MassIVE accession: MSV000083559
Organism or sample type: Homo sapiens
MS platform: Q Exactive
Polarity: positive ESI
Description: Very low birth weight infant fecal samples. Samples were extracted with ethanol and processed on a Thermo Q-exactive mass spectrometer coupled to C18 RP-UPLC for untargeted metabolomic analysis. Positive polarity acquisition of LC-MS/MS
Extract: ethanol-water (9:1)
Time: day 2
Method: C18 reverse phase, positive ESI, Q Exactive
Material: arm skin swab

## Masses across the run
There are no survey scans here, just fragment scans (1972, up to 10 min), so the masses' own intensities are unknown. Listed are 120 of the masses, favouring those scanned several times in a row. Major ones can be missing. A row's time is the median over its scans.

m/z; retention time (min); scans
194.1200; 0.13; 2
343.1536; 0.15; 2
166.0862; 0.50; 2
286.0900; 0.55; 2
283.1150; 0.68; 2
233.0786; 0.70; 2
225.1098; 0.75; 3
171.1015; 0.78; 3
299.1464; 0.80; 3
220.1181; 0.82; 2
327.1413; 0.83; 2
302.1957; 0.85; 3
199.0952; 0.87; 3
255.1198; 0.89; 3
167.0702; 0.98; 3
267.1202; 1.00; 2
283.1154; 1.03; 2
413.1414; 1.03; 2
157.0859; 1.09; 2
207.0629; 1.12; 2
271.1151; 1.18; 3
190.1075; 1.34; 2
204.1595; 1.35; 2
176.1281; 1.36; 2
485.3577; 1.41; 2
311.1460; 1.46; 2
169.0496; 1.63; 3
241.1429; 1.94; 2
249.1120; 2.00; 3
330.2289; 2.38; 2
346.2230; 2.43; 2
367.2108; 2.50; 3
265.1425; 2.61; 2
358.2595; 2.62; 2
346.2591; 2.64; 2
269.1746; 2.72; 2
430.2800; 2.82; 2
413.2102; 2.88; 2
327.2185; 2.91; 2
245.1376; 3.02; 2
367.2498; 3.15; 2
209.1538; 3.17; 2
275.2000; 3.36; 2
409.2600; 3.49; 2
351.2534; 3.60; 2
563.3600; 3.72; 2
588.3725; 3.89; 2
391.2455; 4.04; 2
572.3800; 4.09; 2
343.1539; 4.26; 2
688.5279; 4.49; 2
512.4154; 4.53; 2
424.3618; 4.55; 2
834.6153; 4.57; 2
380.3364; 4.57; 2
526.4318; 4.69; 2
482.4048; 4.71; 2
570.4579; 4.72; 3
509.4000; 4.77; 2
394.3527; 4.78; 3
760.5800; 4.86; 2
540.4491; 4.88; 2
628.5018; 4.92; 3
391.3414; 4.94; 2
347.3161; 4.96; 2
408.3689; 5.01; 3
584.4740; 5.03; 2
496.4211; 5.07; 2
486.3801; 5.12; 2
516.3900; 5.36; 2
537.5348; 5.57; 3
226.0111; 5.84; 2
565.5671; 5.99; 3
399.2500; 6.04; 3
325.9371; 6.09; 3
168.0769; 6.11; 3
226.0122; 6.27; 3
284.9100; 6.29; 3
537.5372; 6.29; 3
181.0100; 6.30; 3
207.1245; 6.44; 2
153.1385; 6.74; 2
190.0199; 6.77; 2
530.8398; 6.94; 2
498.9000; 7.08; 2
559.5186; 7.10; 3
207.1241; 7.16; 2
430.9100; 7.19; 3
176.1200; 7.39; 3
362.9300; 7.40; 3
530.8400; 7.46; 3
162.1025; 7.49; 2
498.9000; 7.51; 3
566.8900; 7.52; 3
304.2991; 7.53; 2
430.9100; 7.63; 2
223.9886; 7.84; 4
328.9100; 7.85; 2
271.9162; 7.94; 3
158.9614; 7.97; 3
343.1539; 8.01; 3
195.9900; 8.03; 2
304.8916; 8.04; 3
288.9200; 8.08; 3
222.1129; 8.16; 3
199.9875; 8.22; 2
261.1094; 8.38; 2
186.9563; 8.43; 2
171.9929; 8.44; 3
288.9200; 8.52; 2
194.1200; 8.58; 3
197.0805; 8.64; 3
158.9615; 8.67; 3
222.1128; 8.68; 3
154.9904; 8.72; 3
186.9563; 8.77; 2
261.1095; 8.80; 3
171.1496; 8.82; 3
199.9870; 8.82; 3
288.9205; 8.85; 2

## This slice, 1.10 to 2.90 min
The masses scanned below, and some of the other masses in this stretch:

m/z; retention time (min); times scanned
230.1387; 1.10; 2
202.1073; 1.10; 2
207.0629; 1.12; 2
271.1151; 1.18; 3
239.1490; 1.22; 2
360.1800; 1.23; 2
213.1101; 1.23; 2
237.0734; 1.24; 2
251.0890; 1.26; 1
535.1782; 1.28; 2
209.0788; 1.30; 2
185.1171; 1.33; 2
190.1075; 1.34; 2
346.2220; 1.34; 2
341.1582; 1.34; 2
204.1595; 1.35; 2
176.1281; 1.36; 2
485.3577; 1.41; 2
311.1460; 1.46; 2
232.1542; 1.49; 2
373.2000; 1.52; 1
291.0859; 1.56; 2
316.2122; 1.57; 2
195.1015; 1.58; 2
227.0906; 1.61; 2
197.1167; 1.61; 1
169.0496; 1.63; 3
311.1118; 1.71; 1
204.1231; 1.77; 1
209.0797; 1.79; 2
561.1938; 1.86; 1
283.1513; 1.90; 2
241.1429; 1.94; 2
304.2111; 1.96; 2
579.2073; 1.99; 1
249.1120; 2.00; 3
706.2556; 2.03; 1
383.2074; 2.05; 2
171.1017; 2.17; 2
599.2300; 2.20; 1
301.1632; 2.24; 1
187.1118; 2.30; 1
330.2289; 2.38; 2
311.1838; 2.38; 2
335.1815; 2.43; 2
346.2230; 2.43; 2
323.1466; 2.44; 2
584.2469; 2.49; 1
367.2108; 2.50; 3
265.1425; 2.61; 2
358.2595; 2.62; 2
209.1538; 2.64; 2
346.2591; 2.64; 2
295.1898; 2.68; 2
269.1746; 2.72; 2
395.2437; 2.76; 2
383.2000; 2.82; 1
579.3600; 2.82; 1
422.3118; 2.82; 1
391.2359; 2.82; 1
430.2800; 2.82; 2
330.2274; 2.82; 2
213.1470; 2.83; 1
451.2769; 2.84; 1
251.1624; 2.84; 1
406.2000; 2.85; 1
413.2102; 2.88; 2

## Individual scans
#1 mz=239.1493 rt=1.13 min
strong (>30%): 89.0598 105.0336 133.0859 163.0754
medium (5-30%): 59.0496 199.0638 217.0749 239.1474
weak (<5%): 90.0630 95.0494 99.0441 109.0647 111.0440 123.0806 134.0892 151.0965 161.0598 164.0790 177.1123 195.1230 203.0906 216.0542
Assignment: Likely pentaethylene glycol, OCCOCCOCCOCCOCCO or a close isomer (C10H22O6, [M+H]+). Class: Organooxygen compounds.
Possible structures for C10H22O6 [M+H]+ (probability):
  pentaethylene glycol, OCCOCCOCCOCCOCCO 0.44
  something else 0.56
Peak assignments:
  m/z 239.1474 C10H23O6+ (precursor)
  m/z 195.1230 C8H19O5+
  m/z 177.1123 C8H17O4+
  m/z 133.0859 C6H13O3+
  m/z 105.0336 C7H5O+
  m/z 89.0598 C4H9O2+
  m/z 59.0496 C3H7O+

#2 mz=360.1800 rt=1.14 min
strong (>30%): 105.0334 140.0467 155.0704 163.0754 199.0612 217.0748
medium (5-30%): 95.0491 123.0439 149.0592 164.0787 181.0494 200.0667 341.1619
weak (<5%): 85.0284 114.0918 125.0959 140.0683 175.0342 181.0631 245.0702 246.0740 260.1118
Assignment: Tentative composition C20H26NO5+.
Peak assignments:
  m/z 217.0748 C12H11NO3+•
  m/z 199.0612 C9H11O5+
  m/z 181.0494 C9H9O4+
  m/z 163.0754 C10H11O2+
  m/z 155.0704 C8H11O3+
  m/z 149.0592 C9H9O2+
  m/z 140.0467 C7H8O3+•
  m/z 123.0439 C7H7O2+
  m/z 105.0334 C7H5O+
  m/z 95.0491 C6H7O+

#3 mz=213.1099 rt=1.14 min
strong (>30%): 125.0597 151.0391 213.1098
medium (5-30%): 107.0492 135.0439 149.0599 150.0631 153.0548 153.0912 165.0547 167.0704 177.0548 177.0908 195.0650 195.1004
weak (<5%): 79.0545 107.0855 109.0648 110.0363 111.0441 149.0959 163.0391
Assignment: Tentative composition C9H18NaO4+. The call may need more than this one scan.

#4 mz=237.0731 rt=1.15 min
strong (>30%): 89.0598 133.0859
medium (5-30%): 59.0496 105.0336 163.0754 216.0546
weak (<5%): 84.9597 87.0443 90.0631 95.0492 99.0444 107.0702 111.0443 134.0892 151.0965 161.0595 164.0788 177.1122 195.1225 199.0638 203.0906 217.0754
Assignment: Tentative composition C10H14NaO5+.
Peak assignments:
  m/z 163.0754 C10H11O2+
  m/z 133.0859 C6H13O3+
  m/z 105.0336 C7H5O+
  m/z 89.0598 C4H9O2+
  m/z 59.0496 C3H7O+

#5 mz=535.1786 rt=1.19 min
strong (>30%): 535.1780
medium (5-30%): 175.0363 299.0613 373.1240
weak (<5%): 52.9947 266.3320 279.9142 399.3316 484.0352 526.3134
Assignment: Tentative composition C24H32NaO12+. A better scan would help confirm this.
Peak assignments:
  m/z 535.1780 C24H32NaO12+ (precursor)
  m/z 373.1240 C18H22NaO7+
  m/z 299.0613 C9H15O11+
  m/z 175.0363 C8H8NaO3+

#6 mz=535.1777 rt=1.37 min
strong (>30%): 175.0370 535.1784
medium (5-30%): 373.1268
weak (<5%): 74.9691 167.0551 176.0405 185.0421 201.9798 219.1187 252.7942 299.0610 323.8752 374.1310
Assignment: The ion is C24H32NaO12+.
Peak assignments:
  m/z 535.1784 C24H32NaO12+ (precursor)
  m/z 373.1268 C18H22NaO7+
  m/z 299.0610 C9H15O11+
  m/z 185.0421 C6H10NaO5+
  m/z 175.0370 C8H8NaO3+
  m/z 167.0551 C5H11O6+

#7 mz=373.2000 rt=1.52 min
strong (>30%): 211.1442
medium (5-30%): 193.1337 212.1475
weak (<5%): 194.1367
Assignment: Tentative composition C17H29N2O7+.
Peak assignments:
  m/z 211.1442 C11H19N2O2+
  m/z 193.1337 C11H17N2O+

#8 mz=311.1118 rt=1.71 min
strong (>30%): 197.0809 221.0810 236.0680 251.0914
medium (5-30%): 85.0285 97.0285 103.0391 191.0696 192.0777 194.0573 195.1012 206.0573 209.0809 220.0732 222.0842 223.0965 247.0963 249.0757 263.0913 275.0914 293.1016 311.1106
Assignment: The ion is C15H19O7+.
Peak assignments:
  m/z 311.1106 C15H19O7+ (precursor)
  m/z 293.1016 C15H17O6+
  m/z 275.0914 C15H15O5+
  m/z 263.0913 C14H15O5+
  m/z 251.0914 C13H15O5+
  m/z 249.0757 C13H13O5+
  m/z 247.0963 C14H15O4+
  m/z 236.0680 C12H12O5+•
  m/z 223.0965 C12H15O4+
  m/z 221.0810 C12H13O4+
  m/z 220.0732 C12H12O4+•
  m/z 209.0809 C11H13O4+
  m/z 206.0573 C11H10O4+•
  m/z 197.0809 C10H13O4+
  m/z 195.1012 C11H15O3+
  m/z 192.0777 C11H12O3+•
  m/z 191.0696 C11H11O3+
  m/z 103.0391 C4H7O3+
  m/z 97.0285 C5H5O2+
  m/z 85.0285 C4H5O2+

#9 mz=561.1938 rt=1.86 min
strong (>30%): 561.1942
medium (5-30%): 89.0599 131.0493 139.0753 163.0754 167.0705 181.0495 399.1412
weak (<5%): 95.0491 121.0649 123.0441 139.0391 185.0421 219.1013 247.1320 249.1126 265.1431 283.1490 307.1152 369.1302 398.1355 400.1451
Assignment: The ion is C26H34NaO12+.
Peak assignments:
  m/z 561.1942 C26H34NaO12+ (precursor)
  m/z 399.1412 C20H24NaO7+
  m/z 398.1355 C20H23NaO7+•
  m/z 369.1302 C19H22NaO6+
  m/z 307.1152 C14H20NaO6+
  m/z 283.1490 C22H19+
  m/z 265.1431 C15H21O4+
  m/z 249.1126 C14H17O4+
  m/z 219.1013 C13H15O3+
  m/z 185.0421 C6H10NaO5+
  m/z 181.0495 C9H9O4+
  m/z 167.0705 C9H11O3+
  m/z 163.0754 C10H11O2+
  m/z 139.0753 C8H11O2+
  m/z 139.0391 C7H7O3+
  m/z 131.0493 C9H7O+
  m/z 123.0441 C7H7O2+
  m/z 121.0649 C8H9O+
  m/z 95.0491 C6H7O+
  m/z 89.0599 C4H9O2+

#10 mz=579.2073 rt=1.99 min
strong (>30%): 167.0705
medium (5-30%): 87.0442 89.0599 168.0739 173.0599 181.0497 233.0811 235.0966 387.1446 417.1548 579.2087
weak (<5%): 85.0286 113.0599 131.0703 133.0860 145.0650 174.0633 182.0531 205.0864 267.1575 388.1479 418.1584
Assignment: The ion is C28H35O13+. Class: Lignan glycosides.
Possible structures for C28H36O14 [M+H-H2O]+ (probability):
  COc1cc(C2OCC3(OC4OC(CO)C(O)C(O)C4O)C(c4cc(OC)c(O)c(OC)c4)OCC23)cc(OC)c1O 0.15
  something else 0.85
Peak assignments:
  m/z 579.2087 C28H35O13+ (precursor)
  m/z 417.1548 C22H25O8+
  m/z 387.1446 C21H23O7+
  m/z 235.0966 C13H15O4+
  m/z 233.0811 C13H13O4+
  m/z 205.0864 C12H13O3+
  m/z 181.0497 C9H9O4+
  m/z 173.0599 C11H9O2+
  m/z 167.0705 C9H11O3+
  m/z 133.0860 C6H13O3+
  m/z 89.0599 C4H9O2+
  m/z 87.0442 C4H7O2+

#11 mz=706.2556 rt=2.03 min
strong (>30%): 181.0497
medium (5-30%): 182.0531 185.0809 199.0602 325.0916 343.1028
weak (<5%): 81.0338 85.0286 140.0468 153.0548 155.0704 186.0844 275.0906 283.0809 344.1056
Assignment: Likely formula C30H40O18 ([M+NH4]+, ion C30H44NO18+). Class: Tannins.
Peak assignments:
  m/z 343.1028 C15H19O9+
  m/z 325.0916 C15H17O8+
  m/z 199.0602 C9H11O5+
  m/z 185.0809 C9H13O4+
  m/z 181.0497 C9H9O4+
  m/z 153.0548 C8H9O3+

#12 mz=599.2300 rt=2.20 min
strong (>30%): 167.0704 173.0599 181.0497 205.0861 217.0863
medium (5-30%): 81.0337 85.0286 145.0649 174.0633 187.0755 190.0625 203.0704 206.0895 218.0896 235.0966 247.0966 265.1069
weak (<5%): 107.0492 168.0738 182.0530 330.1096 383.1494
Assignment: Likely formula C28H38O14 ([M+H]+, ion C28H39O14+). Class: Lignan glycosides.
Peak assignments:
  m/z 265.1069 C14H17O5+
  m/z 247.0966 C14H15O4+
  m/z 235.0966 C13H15O4+
  m/z 217.0863 C13H13O3+
  m/z 205.0861 C12H13O3+
  m/z 203.0704 C12H11O3+
  m/z 190.0625 C11H10O3+•
  m/z 187.0755 C12H11O2+
  m/z 181.0497 C9H9O4+
  m/z 173.0599 C11H9O2+
  m/z 167.0704 C9H11O3+
  m/z 145.0649 C10H9O+
  m/z 107.0492 C7H7O+
  m/z 85.0286 C4H5O2+
  m/z 81.0337 C5H5O+

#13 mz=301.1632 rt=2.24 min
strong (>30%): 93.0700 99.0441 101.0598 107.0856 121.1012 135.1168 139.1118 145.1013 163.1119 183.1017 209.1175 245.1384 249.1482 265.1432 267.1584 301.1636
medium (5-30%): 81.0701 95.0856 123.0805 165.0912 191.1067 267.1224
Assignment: The ion is C15H25O6+.
Peak assignments:
  m/z 301.1636 C15H25O6+ (precursor)
  m/z 267.1224 C14H19O5+
  m/z 265.1432 C15H21O4+
  m/z 245.1384 C12H21O5+
  m/z 209.1175 C12H17O3+
  m/z 191.1067 C12H15O2+
  m/z 183.1017 C10H15O3+
  m/z 165.0912 C10H13O2+
  m/z 163.1119 C11H15O+
  m/z 145.1013 C11H13+
  m/z 139.1118 C9H15O+
  m/z 135.1168 C10H15+
  m/z 121.1012 C9H13+
  m/z 107.0856 C8H11+
  m/z 101.0598 C5H9O2+
  m/z 99.0441 C5H7O2+
  m/z 95.0856 C7H11+
  m/z 93.0700 C7H9+
  m/z 81.0701 C6H9+

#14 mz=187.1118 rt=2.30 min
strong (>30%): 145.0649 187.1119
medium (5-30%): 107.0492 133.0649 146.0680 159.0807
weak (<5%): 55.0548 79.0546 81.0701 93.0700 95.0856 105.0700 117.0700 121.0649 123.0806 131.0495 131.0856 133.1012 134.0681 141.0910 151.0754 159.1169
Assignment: The ion is C13H15O+.
Peak assignments:
  m/z 187.1119 C13H15O+ (precursor)
  m/z 159.1169 C12H15+
  m/z 159.0807 C11H11O+
  m/z 145.0649 C10H9O+
  m/z 133.0649 C9H9O+
  m/z 131.0495 C9H7O+
  m/z 121.0649 C8H9O+
  m/z 117.0700 C9H9+
  m/z 107.0492 C7H7O+
  m/z 95.0856 C7H11+
  m/z 81.0701 C6H9+
  m/z 55.0548 C4H7+

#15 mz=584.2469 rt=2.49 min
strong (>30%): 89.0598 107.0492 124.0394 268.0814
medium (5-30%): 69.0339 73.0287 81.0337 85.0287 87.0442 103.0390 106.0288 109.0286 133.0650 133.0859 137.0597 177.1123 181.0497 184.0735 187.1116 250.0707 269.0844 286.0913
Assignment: Likely formula C31H37NO10 ([M+H]+, ion C31H38NO10+).
Possible structures for C31H37NO10 [M+H]+ (probability):
  O=C(OCC1OC(OC(CCc2ccc(O)cc2)CC(O)CCc2ccc(O)cc2)C(O)C(O)C1O)c1cccnc1 (in silico) 0.20
  something else 0.80
Peak assignments:
  m/z 286.0913 C12H16NO7+
  m/z 268.0814 C12H14NO6+
  m/z 250.0707 C12H12NO5+
  m/z 187.1116 C13H15O+
  m/z 181.0497 C9H9O4+
  m/z 177.1123 C8H17O4+
  m/z 137.0597 C8H9O2+
  m/z 133.0859 C6H13O3+
  m/z 133.0650 C9H9O+
  m/z 124.0394 C6H6NO2+
  m/z 109.0286 C6H5O2+
  m/z 107.0492 C7H7O+
  m/z 106.0288 C6H4NO+
  m/z 103.0390 C4H7O3+
  m/z 89.0598 C4H9O2+
  m/z 87.0442 C4H7O2+
  m/z 85.0287 C4H5O2+
  m/z 81.0337 C5H5O+
  m/z 73.0287 C3H5O2+
  m/z 69.0339 C4H5O+

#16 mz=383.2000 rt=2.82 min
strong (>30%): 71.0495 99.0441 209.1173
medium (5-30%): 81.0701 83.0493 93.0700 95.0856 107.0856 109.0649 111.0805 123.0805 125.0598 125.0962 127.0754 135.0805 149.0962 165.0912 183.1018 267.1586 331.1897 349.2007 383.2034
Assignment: Small ions: 107.0856 C8H11+, 95.0856 C7H11+, 93.0700 C7H9+, 81.0701 C6H9+. Ranked ion formulas (unconfirmed): C19H31N2O4S+ 0.17. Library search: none.

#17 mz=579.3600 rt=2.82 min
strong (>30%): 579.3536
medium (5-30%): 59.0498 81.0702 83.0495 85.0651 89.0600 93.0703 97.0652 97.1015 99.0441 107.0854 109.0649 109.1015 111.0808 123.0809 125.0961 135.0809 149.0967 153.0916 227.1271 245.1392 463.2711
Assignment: Small ions: 149.0967 C10H13O+, 109.1015 C8H13+, 107.0854 C8H11+, 97.1015 C7H13+, 93.0703 C7H9+, 89.0600 C4H9O2+, 81.0702 C6H9+, 59.0498 C3H7O+. No confident formula. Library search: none.

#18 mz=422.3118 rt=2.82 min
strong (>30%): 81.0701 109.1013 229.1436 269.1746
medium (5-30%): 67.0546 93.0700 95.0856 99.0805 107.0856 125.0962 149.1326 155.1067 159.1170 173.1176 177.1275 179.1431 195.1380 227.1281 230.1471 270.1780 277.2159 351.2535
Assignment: The ion is C21H44NO7+. Class: Fatty Acyls.
Peak assignments:
  m/z 351.2535 C21H35O4+
  m/z 277.2159 C18H29O2+
  m/z 229.1436 C12H21O4+
  m/z 227.1281 C12H19O4+
  m/z 195.1380 C12H19O2+
  m/z 179.1431 C12H19O+
  m/z 177.1275 C12H17O+
  m/z 173.1176 C9H17O3+
  m/z 159.1170 C12H15+
  m/z 155.1067 C9H15O2+
  m/z 149.1326 C11H17+
  m/z 109.1013 C8H13+
  m/z 107.0856 C8H11+
  m/z 99.0805 C6H11O+
  m/z 95.0856 C7H11+
  m/z 93.0700 C7H9+
  m/z 81.0701 C6H9+
  m/z 67.0546 C5H7+

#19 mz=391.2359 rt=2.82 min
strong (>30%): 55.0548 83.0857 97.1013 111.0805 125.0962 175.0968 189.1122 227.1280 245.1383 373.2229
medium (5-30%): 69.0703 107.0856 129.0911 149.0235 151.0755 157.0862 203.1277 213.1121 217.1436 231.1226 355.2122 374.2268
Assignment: Tentative composition C19H35O8+.
Peak assignments:
  m/z 373.2229 C19H33O7+
  m/z 355.2122 C19H31O6+
  m/z 245.1383 C12H21O5+
  m/z 231.1226 C11H19O5+
  m/z 227.1280 C12H19O4+
  m/z 217.1436 C11H21O4+
  m/z 213.1121 C11H17O4+
  m/z 203.1277 C10H19O4+
  m/z 189.1122 C9H17O4+
  m/z 175.0968 C8H15O4+
  m/z 157.0862 C8H13O3+
  m/z 151.0755 C9H11O2+
  m/z 149.0235 C8H5O3+
  m/z 129.0911 C7H13O2+
  m/z 111.0805 C7H11O+
  m/z 107.0856 C8H11+
  m/z 97.1013 C7H13+
  m/z 83.0857 C6H11+
  m/z 69.0703 C5H9+
  m/z 55.0548 C4H7+

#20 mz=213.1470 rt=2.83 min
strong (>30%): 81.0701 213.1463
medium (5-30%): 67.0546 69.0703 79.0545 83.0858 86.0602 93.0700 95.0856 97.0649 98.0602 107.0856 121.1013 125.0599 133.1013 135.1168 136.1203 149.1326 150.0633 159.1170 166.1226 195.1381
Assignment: Small ions: 149.1326 C11H17+, 135.1168 C10H15+, 121.1013 C9H13+, 107.0856 C8H11+, 95.0856 C7H11+, 93.0700 C7H9+, 83.0858 C6H11+, 81.0701 C6H9+, 79.0545 C6H7+, 69.0703 C5H9+, 67.0546 C5H7+. No confident formula. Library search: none.

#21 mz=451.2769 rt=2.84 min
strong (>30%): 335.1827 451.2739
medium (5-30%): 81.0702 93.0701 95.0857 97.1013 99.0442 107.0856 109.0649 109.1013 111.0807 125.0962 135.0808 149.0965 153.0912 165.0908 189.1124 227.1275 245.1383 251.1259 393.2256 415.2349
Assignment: Small ions: 109.1013 C8H13+, 107.0856 C8H11+, 97.1013 C7H13+, 95.0857 C7H11+, 93.0701 C7H9+, 81.0702 C6H9+. No confident formula. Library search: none.

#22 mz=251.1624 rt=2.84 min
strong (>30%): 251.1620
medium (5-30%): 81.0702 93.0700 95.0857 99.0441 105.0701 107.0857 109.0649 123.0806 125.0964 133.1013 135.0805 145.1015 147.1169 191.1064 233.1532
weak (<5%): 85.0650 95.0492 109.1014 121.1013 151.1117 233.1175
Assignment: Tentative composition C13H24NaO3+.
Peak assignments:
  m/z 251.1620 C13H24NaO3+ (precursor)
  m/z 151.1117 C10H15O+
  m/z 147.1169 C11H15+
  m/z 145.1015 C11H13+
  m/z 135.0805 C9H11O+
  m/z 133.1013 C10H13+
  m/z 121.1013 C9H13+
  m/z 109.1014 C8H13+
  m/z 109.0649 C7H9O+
  m/z 107.0857 C8H11+
  m/z 105.0701 C8H9+
  m/z 99.0441 C5H7O2+
  m/z 95.0857 C7H11+
  m/z 95.0492 C6H7O+
  m/z 93.0700 C7H9+
  m/z 85.0650 C5H9O+
  m/z 81.0702 C6H9+

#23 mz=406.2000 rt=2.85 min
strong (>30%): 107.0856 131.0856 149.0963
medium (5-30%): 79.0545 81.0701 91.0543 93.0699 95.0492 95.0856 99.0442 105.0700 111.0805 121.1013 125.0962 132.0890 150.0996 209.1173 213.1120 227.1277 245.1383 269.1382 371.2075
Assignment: Small ions: 131.0856 C10H11+, 121.1013 C9H13+, 107.0856 C8H11+, 105.0700 C8H9+, 95.0856 C7H11+, 93.0699 C7H9+, 91.0543 C7H7+, 81.0701 C6H9+, 79.0545 C6H7+. Ranked ion formulas (unconfirmed): C17H32N3O6S+ 0.09. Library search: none.

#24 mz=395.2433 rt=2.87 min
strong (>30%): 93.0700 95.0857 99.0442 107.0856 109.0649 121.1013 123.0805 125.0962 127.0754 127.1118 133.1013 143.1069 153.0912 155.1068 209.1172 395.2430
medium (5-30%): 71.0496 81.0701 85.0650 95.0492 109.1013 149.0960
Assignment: Tentative composition C22H35O6+.
Possible structures for C22H34O6 [M+H]+ (probability):
  CC1(C)OC2(CCC(C)(C3CCC(C4(C)CCC(=O)O4)O3)O2)C2(C)CCC1O2 0.23
  something else 0.77
Peak assignments:
  m/z 395.2430 C22H35O6+ (precursor)
  m/z 209.1172 C12H17O3+
  m/z 155.1068 C9H15O2+
  m/z 153.0912 C9H13O2+
  m/z 149.0960 C10H13O+
  m/z 143.1069 C8H15O2+
  m/z 133.1013 C10H13+
  m/z 127.1118 C8H15O+
  m/z 127.0754 C7H11O2+
  m/z 121.1013 C9H13+
  m/z 109.1013 C8H13+
  m/z 109.0649 C7H9O+
  m/z 107.0856 C8H11+
  m/z 99.0442 C5H7O2+
  m/z 95.0857 C7H11+
  m/z 95.0492 C6H7O+
  m/z 93.0700 C7H9+
  m/z 85.0650 C5H9O+
  m/z 81.0701 C6H9+
  m/z 71.0496 C4H7O+

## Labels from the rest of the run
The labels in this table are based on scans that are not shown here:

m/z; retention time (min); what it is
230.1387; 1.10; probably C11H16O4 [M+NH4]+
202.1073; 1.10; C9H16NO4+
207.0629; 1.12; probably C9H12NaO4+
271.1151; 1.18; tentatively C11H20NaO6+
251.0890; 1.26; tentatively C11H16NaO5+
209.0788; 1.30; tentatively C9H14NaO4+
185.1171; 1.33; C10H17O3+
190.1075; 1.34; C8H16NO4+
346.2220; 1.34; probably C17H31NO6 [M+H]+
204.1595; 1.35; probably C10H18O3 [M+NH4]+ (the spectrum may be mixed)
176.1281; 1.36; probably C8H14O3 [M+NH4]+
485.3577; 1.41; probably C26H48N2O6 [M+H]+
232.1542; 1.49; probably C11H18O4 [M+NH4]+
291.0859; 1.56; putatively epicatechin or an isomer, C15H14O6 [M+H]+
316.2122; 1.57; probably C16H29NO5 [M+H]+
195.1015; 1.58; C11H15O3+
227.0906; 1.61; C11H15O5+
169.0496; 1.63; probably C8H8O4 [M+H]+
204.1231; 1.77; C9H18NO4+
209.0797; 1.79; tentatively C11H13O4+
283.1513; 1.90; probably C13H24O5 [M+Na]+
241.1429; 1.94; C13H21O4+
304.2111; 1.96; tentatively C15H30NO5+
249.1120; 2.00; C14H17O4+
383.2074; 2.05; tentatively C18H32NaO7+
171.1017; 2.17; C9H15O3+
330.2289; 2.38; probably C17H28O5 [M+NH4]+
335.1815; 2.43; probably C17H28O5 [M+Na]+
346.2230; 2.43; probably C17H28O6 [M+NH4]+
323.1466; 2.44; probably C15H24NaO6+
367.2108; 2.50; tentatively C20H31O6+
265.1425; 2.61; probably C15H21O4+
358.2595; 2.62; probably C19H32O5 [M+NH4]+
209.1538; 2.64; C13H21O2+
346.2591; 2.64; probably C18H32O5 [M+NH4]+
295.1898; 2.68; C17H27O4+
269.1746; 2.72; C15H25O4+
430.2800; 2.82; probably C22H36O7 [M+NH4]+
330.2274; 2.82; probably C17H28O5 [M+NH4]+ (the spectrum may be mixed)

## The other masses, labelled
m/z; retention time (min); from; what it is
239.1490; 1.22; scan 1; likely pentaethylene glycol or an isomer, C10H22O6 [M+H]+, usually a lab contaminant
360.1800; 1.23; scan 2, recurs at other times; tentatively C20H26NO5+ (perhaps background, or a peak's tail)
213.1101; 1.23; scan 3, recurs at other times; tentatively C9H18NaO4+ (perhaps background, or a peak's tail)
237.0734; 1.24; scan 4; tentatively C10H14NaO5+
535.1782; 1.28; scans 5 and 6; tentatively C24H32NaO12+
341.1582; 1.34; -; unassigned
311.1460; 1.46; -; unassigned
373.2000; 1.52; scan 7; tentatively C17H29N2O7+
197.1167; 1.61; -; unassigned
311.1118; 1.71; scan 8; C15H19O7+
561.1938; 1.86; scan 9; C26H34NaO12+
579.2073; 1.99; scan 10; C28H35O13+
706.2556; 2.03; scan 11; probably C30H40O18 [M+NH4]+
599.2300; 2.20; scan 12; probably C28H38O14 [M+H]+
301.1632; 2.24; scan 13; C15H25O6+
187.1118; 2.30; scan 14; C13H15O+
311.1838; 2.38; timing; probably [M+H-H2O]+ of the molecule that gives 346.2230 (C17H28O6)
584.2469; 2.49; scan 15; probably C31H37NO10 [M+H]+
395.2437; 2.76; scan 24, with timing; probably [M+H-H2O]+ of the molecule that gives 430.2800 (C22H36O7)
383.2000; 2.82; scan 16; unassigned
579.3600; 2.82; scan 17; unassigned
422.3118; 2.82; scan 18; C21H44NO7+
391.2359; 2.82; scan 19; tentatively C19H35O8+
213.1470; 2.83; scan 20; unassigned
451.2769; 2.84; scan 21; unassigned
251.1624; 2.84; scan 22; tentatively C13H24NaO3+
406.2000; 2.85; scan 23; unassigned
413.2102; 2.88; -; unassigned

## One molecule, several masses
- At 2.43 min, 2 masses probably come from one molecule, C17H28O6: 346.2230 [M+NH4]+ and 311.1838 [M+H-H2O]+.
- At 2.82 min, 2 masses probably come from one molecule, C22H36O7: 430.2800 [M+NH4]+ and 395.2437 [M+H-H2O]+.